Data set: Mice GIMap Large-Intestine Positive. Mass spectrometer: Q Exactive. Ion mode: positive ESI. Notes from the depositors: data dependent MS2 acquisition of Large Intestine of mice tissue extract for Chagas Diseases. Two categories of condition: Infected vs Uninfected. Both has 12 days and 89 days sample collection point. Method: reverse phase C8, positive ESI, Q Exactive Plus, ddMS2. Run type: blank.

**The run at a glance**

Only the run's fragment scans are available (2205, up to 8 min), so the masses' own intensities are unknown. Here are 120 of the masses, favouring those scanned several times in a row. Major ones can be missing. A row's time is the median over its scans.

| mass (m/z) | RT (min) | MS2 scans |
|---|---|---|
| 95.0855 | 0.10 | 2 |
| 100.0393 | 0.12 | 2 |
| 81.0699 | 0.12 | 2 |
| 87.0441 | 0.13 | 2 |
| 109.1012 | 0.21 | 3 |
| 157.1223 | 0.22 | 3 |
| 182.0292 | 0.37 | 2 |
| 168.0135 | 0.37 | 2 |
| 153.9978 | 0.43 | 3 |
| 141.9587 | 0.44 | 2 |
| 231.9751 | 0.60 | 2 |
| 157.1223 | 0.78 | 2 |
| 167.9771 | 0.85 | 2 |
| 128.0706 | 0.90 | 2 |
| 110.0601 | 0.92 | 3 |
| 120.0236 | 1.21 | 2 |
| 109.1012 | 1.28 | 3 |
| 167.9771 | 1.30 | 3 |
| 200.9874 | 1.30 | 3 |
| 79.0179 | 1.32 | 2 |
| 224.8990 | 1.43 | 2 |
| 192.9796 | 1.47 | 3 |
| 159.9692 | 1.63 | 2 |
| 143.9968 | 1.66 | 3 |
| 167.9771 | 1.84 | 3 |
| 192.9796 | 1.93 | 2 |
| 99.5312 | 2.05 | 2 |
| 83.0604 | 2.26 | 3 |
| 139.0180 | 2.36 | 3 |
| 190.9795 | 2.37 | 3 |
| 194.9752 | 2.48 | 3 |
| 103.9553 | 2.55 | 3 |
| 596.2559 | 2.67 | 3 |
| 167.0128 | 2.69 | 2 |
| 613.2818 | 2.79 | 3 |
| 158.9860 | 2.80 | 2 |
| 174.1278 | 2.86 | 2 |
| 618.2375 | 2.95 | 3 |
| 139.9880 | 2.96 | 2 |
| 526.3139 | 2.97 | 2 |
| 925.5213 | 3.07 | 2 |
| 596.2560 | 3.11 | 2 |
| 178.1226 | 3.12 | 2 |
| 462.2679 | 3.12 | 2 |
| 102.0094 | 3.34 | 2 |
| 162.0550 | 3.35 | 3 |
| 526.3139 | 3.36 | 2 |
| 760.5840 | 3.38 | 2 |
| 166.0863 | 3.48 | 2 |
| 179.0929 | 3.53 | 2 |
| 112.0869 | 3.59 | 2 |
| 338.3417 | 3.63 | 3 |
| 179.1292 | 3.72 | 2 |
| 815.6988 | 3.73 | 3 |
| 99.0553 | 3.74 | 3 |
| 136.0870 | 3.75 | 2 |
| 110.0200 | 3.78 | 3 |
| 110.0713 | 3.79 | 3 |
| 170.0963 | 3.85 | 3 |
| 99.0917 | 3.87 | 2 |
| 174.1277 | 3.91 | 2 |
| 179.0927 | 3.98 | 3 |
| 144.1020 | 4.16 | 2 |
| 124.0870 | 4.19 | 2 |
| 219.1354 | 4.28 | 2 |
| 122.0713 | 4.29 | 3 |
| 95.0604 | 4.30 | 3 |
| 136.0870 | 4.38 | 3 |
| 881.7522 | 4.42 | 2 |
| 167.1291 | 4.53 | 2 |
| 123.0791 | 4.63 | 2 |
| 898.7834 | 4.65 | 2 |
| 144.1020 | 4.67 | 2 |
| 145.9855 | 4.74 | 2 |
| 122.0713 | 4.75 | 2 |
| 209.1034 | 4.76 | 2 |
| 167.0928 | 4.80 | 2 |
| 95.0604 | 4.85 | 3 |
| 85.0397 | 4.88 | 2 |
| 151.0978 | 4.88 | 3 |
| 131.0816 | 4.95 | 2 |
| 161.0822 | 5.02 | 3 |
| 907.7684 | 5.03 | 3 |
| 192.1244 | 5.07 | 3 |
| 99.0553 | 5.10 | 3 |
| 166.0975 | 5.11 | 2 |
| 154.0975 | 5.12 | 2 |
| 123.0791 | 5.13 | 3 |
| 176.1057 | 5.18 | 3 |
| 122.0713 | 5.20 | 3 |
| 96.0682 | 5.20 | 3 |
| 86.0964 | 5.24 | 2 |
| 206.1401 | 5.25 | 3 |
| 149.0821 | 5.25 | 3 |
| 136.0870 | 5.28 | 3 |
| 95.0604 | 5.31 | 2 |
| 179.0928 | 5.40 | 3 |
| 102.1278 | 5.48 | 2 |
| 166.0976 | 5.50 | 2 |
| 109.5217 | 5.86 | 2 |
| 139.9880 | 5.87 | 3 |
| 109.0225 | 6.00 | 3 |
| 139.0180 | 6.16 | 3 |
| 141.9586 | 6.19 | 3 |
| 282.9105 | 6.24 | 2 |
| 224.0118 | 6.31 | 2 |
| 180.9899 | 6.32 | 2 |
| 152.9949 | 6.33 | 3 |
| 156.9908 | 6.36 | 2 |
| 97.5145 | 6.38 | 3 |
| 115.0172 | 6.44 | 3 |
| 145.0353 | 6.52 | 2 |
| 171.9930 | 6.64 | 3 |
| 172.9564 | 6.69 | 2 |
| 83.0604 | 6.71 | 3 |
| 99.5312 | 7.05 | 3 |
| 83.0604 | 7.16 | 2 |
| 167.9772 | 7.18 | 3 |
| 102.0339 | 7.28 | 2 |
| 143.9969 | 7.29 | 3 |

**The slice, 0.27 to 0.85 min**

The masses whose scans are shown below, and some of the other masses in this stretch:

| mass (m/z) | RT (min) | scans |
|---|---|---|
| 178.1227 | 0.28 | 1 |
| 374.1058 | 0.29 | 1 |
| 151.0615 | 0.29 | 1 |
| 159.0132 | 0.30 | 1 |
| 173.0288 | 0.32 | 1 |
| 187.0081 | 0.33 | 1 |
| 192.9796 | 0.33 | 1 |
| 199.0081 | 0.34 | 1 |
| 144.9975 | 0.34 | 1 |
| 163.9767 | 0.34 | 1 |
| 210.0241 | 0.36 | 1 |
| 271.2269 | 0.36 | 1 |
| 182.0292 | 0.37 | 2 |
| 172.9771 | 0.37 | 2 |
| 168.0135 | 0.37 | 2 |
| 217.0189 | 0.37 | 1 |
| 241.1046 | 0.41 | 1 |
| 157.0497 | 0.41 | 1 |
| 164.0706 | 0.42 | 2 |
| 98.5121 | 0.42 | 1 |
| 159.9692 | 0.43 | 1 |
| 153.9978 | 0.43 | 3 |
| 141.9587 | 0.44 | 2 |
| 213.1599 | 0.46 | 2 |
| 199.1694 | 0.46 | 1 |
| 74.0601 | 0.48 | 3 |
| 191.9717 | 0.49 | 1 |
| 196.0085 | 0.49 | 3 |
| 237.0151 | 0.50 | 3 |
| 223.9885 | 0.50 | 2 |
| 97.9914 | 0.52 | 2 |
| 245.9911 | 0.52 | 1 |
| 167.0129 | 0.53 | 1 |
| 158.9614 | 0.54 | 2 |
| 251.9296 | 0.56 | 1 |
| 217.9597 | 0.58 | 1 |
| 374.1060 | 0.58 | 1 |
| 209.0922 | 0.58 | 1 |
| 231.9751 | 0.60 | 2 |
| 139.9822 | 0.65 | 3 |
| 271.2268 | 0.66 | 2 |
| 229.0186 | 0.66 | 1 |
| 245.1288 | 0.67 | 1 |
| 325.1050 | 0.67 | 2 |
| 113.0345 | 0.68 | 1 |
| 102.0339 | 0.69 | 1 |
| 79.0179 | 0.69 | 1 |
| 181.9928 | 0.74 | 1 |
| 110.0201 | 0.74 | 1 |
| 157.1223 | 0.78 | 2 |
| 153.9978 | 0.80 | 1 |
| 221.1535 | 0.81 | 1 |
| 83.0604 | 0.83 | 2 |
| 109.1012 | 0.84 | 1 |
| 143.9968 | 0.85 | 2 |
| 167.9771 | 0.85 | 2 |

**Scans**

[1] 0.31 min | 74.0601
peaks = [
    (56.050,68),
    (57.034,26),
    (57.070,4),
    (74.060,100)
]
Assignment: Tentatively Aminoacetone, CC(=O)CN (C3H7NO, [M+H]+). (p = 0.52).
Ranked candidates for C3H7NO [M+H]+: Aminoacetone, CC(=O)CN, p=0.52; other, p=0.48
Fragment ions: 56.050: C3H6N+ (loss of H2O); 57.034: C3H5O+ (loss of NH3); 74.060: C3H8NO+ precursor

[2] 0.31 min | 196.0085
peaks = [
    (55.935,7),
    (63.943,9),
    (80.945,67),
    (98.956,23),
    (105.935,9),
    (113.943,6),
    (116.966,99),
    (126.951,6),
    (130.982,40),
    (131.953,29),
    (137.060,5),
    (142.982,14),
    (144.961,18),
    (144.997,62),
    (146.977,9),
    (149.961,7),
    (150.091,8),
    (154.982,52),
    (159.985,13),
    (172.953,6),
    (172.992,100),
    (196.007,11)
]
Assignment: Reads as inorganic or metal-containing ion. (p = 0.80)

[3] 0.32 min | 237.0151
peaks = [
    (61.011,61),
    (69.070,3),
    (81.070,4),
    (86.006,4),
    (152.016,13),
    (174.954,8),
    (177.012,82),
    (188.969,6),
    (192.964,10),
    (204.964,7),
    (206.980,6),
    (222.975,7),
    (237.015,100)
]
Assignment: C10H9N2OS2+; most likely C10H8N2OS2 as [M+H]+. No structure assigned. (p = 0.98). Class: Benzothiazoles.
Ranked candidates for C10H8N2OS2 [M+H]+: 2-(4,5-dihydro-1,3-thiazol-2-yl)-1,3-benzothiazol-6-ol, Oc1ccc2nc(C3=NCCS3)sc2c1, p=0.16; 2-(4,5-dihydro-1,3-thiazol-2-yl)-1,3-benzothiazol-4-ol, Oc1cccc2sc(C3=NCCS3)nc12, p=0.05; 2-(4,5-dihydro-1,3-thiazol-2-yl)-1,2-benzothiazol-3-one, O=c1c2ccccc2sn1C1=NCCS1, p=0.05; Oc1cccc2nc(C3=NCCS3)sc12 (in silico), p=0.03; other, p=0.71
Fragment ions: 61.011: C2H5S+; 86.006: C3H4NS+; 152.016: C7H6NOS+ (loss of C3H3NS); 177.012: C8H5N2OS+ (loss of C2H4S); 237.015: C10H9N2OS2+ precursor

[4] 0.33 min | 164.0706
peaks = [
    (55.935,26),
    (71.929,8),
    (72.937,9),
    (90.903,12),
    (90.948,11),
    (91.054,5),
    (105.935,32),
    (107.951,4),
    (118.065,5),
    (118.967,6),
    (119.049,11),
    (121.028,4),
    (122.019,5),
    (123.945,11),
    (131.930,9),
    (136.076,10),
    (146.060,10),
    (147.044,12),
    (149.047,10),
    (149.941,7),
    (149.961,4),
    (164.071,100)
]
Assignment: C9H10NO2+; most likely C9H9NO2 as [M+H]+. No structure assigned.

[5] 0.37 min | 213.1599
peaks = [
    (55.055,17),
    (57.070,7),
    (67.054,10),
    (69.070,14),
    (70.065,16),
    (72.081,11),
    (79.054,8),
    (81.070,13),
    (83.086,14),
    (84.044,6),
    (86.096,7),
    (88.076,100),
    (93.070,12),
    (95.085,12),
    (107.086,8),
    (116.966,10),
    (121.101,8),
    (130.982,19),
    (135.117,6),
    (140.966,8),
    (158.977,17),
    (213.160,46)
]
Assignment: C11H21N2O2+; most likely C11H20N2O2 as [M+H]+. No structure assigned. (p = 0.74).
Fragment ions: 55.055: C4H7+; 57.070: C4H9+; 67.054: C5H7+; 69.070: C5H9+; 70.065: C4H8N+; 72.081: C4H10N+; 79.054: C6H7+; 81.070: C6H9+; 83.086: C6H11+; 84.044: C4H6NO+; 86.096: C5H12N+; 88.076: C4H10NO+; 93.070: C7H9+; 95.085: C7H11+; 107.086: C8H11+; 121.101: C9H13+ (loss of C2H8N2O2); 135.117: C10H15+ (loss of CH6N2O2); 213.160: C11H21N2O2+ precursor

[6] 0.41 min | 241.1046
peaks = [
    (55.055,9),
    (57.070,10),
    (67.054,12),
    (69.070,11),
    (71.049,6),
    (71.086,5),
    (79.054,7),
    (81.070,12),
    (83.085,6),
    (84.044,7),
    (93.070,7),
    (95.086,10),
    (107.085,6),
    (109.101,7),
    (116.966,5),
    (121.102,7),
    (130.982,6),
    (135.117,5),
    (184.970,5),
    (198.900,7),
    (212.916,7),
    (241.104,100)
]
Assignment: Small ions: 109.101 C8H13+, 95.086 C7H11+, 84.044 C4H6NO+, 83.085 C6H11+, 81.070 C6H9+, 79.054 C6H7+, 71.086 C5H11+, 71.049 C4H7O+, 69.070 C5H9+, 67.054 C5H7+, 57.070 C4H9+, 55.055 C4H7+. Often a marker: 84.044 (glutamate or glutamine fragment); isomers are possible.

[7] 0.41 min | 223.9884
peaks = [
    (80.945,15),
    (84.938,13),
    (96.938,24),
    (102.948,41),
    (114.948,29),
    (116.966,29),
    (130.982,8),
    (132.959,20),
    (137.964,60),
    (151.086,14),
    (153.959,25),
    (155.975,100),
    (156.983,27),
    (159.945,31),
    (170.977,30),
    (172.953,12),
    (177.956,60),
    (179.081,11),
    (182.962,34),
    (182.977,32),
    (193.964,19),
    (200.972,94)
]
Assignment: Reads as inorganic or metal-containing ion. (p = 0.65)

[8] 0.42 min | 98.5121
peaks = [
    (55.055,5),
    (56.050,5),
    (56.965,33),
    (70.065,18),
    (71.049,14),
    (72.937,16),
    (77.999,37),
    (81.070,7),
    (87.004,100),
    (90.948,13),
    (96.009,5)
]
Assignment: No confident match or formula.

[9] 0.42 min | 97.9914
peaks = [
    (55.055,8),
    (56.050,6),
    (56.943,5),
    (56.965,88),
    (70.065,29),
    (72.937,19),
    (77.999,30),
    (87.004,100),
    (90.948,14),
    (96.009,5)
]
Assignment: Reads as magnesium adduct ion (MgC2H4NS+). (p = 0.91)

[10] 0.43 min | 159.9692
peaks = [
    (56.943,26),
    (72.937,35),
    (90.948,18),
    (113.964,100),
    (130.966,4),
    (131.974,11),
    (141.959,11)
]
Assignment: Reads as inorganic or metal-containing ion. (p = 0.80)

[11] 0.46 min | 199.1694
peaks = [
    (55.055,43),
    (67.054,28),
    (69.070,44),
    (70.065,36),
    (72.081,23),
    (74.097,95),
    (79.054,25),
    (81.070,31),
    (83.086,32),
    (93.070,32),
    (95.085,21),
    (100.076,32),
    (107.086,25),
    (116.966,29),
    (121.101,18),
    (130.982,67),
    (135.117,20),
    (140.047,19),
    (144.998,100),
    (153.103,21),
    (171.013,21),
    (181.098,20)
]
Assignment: Small ions: 95.085 C7H11+, 83.086 C6H11+, 81.070 C6H9+, 69.070 C5H9+, 67.054 C5H7+, 55.055 C4H7+.

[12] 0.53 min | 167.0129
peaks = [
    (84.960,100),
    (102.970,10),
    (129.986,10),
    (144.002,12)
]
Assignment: Reads as inorganic or metal-containing ion. (p = 0.80)

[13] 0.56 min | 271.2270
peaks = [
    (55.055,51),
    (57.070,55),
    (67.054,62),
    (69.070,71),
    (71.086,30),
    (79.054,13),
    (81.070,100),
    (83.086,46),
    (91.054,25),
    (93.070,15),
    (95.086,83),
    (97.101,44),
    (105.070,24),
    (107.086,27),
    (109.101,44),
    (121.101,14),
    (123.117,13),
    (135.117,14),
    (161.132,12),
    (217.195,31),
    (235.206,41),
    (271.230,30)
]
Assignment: The ion is C16H31O3+. (p = 1.00). Class: Fatty Acyls.
Fragment ions: 55.055: C4H7+; 57.070: C4H9+; 67.054: C5H7+; 69.070: C5H9+; 71.086: C5H11+; 79.054: C6H7+; 81.070: C6H9+; 83.086: C6H11+; 91.054: C7H7+; 93.070: C7H9+; 95.086: C7H11+; 97.101: C7H13+; 105.070: C8H9+; 107.086: C8H11+; 109.101: C8H13+; 121.101: C9H13+; 123.117: C9H15+; 135.117: C10H15+; 217.195: C16H25+ (loss of 3 H2O); 235.206: C16H27O+ (loss of 2 H2O); 271.230: C16H31O3+ precursor

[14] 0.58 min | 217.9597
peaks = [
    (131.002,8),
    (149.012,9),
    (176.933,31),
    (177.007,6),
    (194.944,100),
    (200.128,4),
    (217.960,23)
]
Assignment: Reads as salt cluster ion (C4H7NO3NaK2+). (p = 0.97)

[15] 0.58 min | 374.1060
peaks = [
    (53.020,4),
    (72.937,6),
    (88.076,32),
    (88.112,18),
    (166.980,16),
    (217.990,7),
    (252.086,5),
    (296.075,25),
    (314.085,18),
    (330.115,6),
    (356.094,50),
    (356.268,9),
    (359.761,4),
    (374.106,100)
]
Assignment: C13H21NNaO10+; most likely C13H21NO10 as [M+Na]+. No structure assigned. (p = 0.81).
Ranked candidates for C13H21NO10 [M+Na]+: N-Acetyl-9-O-acetylneuraminic acid, CC(=O)NC1C(O)CC(O)(C(=O)O)OC1C(O)C(O)COC(C)=O, p=0.25; CC(=O)NC1C(OC(C)=O)CC(O)(C(=O)O)OC1C(O)C(O)CO, p=0.20; 7-O-Acetyl-N-acetylneuraminic acid, CC(=O)NC1C(O)CC(O)(C(=O)O)OC1C(OC(C)=O)C(O)CO, p=0.12; CC(=O)NC1C(O)CC(O)(C(=O)O)OC1C(O)C(CO)OC(C)=O, p=0.06; other, p=0.37
Fragment ions: 88.076: C4H10NO+; 88.112: C5H14N+; 217.990: C4H5NNaO8+; 296.075: C11H15NNaO7+ (loss of C2H6O3); 314.085: C11H17NNaO8+ (loss of C2H4O2); 356.094: C13H19NNaO9+ (loss of H2O); 374.106: C13H21NNaO10+ precursor

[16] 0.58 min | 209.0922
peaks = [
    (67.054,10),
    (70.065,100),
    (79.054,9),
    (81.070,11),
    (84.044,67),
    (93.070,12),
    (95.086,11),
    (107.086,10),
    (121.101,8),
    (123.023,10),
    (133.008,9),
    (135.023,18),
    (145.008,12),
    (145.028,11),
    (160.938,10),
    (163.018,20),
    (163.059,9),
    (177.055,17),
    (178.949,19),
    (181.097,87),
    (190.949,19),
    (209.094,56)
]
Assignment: The ion is C10H13N2O3+. (p = 0.90). Class: Carboxylic acids and derivatives.
Ranked candidates: Cyclo(Pro-Glu), O=C(O)CCC1NC(=O)C2CCCN2C1=O as [M+H-H2O]+, p=0.13; 1,7-diazatricyclo[7.3.0.03,7]dodecane-2,6,8-trione, O=C1C2CCC(=O)N2C(=O)C2CCCN12 as [M+H]+, p=0.07; PyroGlu-Pro, O=C1CCC(C(=O)N2CCCC2C(=O)O)N1 as [M+H-H2O]+, p=0.06; other, p=0.74
Fragment ions: 67.054: C5H7+; 70.065: C4H8N+; 79.054: C6H7+; 81.070: C6H9+; 84.044: C4H6NO+; 93.070: C7H9+; 95.086: C7H11+; 107.086: C8H11+; 121.101: C9H13+ (loss of CN2O3); 145.028: C9H5O2+; 181.097: C9H13N2O2+ (loss of CO); 209.094: C10H13N2O3+ precursor

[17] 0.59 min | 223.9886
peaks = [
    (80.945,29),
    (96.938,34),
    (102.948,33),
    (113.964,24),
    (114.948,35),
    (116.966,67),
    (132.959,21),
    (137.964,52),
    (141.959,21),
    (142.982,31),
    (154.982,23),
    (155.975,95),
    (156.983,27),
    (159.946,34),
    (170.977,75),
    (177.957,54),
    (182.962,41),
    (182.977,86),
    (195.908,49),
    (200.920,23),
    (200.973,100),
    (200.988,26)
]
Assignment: Reads as inorganic or metal-containing ion. (p = 0.80)

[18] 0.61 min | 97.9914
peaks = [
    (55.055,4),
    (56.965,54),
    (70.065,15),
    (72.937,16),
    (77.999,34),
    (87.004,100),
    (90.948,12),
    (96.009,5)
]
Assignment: Reads as magnesium adduct ion (MgC2H4NS+). (p = 0.91)

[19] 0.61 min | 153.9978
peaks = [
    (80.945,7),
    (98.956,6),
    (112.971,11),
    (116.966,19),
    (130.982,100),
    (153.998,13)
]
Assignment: Reads as inorganic or metal-containing ion. (p = 0.80)

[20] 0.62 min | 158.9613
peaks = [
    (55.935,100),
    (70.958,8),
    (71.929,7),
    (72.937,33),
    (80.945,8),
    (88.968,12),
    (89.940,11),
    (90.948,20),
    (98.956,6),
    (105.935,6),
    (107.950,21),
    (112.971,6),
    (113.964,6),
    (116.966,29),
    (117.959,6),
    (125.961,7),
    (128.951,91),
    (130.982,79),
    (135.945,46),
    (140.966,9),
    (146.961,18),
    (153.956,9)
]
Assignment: Reads as salt cluster ion. (p = 0.80)

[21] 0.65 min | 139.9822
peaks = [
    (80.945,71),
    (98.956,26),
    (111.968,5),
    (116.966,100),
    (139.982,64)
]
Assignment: Reads as inorganic or metal-containing ion. (p = 0.80)

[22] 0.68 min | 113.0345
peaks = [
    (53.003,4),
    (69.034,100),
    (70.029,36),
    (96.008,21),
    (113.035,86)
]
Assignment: The ion is C4H5N2O2+.

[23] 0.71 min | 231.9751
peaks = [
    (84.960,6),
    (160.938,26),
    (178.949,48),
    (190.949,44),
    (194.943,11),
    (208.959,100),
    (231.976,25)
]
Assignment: Reads as inorganic or metal-containing ion. (p = 0.80)

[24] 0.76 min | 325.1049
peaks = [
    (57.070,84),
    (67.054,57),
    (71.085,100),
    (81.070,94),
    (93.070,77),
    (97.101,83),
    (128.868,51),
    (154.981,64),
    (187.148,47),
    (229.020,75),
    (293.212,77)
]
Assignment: Best ion formula, uncertain: C14H22KO6+. Another ion of the same compound would help confirm this. (p = 0.52).
Fragment ions: 57.070: C4H9+; 67.054: C5H7+; 71.085: C5H11+; 81.070: C6H9+; 93.070: C7H9+; 97.101: C7H13+

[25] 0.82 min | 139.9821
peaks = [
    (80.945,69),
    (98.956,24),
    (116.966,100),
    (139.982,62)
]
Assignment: Reads as inorganic or metal-containing ion. (p = 0.80)

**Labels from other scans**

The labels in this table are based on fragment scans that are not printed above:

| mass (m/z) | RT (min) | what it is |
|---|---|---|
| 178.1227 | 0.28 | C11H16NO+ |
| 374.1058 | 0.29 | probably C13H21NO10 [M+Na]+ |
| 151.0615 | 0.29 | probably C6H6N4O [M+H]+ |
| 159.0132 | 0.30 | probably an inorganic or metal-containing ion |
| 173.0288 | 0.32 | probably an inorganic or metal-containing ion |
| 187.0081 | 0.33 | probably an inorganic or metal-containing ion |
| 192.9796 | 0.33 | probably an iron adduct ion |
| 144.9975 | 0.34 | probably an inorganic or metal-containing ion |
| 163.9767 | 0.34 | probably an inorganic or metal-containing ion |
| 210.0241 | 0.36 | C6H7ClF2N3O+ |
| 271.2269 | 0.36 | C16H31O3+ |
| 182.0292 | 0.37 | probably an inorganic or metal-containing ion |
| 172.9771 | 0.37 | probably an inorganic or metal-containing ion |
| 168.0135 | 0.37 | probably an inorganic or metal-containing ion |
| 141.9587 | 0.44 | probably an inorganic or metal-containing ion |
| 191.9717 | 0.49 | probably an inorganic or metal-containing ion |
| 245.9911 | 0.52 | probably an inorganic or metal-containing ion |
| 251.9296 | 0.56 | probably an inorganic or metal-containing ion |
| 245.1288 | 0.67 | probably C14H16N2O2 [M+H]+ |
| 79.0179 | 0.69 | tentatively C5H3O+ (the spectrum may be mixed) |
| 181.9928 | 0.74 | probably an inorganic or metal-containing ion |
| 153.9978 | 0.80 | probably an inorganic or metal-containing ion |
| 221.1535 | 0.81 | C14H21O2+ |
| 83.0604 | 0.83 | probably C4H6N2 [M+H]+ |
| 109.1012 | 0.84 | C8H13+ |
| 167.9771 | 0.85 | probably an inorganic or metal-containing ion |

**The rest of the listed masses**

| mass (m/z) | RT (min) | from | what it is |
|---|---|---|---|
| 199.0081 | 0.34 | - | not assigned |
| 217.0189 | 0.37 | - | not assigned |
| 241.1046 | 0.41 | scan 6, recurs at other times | not assigned (perhaps background, or a peak's tail) |
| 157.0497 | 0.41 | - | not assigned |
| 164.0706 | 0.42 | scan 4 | probably C9H9NO2 [M+H]+ |
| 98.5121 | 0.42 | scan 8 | not assigned |
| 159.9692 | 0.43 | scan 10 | probably an inorganic or metal-containing ion |
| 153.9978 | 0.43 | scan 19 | probably an inorganic or metal-containing ion |
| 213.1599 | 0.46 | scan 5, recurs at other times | probably C11H20N2O2 [M+H]+ (perhaps background, or a peak's tail) |
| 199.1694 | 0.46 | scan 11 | not assigned |
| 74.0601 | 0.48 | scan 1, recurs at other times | tentatively Aminoacetone, C3H7NO [M+H]+ (perhaps background, or a peak's tail) |
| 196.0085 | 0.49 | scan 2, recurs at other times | probably an inorganic or metal-containing ion (perhaps background, or a peak's tail) |
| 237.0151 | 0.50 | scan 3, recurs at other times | probably C10H8N2OS2 [M+H]+ (perhaps background, or a peak's tail) |
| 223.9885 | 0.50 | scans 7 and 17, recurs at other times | probably an inorganic or metal-containing ion (perhaps background, or a peak's tail) |
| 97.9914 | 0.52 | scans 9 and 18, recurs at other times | probably a magnesium adduct ion (perhaps background, or a peak's tail) |
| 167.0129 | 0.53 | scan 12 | probably an inorganic or metal-containing ion |
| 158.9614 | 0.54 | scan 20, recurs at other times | probably a salt cluster ion (perhaps background, or a peak's tail) |
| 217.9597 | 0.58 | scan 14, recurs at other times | probably a salt cluster ion (perhaps background, or a peak's tail) |
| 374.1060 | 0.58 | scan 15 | probably C13H21NO10 [M+Na]+ |
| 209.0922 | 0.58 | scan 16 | C10H13N2O3+ |
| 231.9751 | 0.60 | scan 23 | probably an inorganic or metal-containing ion |
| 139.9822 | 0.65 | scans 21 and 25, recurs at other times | probably an inorganic or metal-containing ion (perhaps background, or a peak's tail) |
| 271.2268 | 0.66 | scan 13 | C16H31O3+ |
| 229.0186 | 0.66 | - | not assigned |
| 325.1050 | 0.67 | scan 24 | tentatively C14H22KO6+ |
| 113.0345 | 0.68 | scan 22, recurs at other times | probably C4H5N2O2+ (perhaps background, or a peak's tail) |
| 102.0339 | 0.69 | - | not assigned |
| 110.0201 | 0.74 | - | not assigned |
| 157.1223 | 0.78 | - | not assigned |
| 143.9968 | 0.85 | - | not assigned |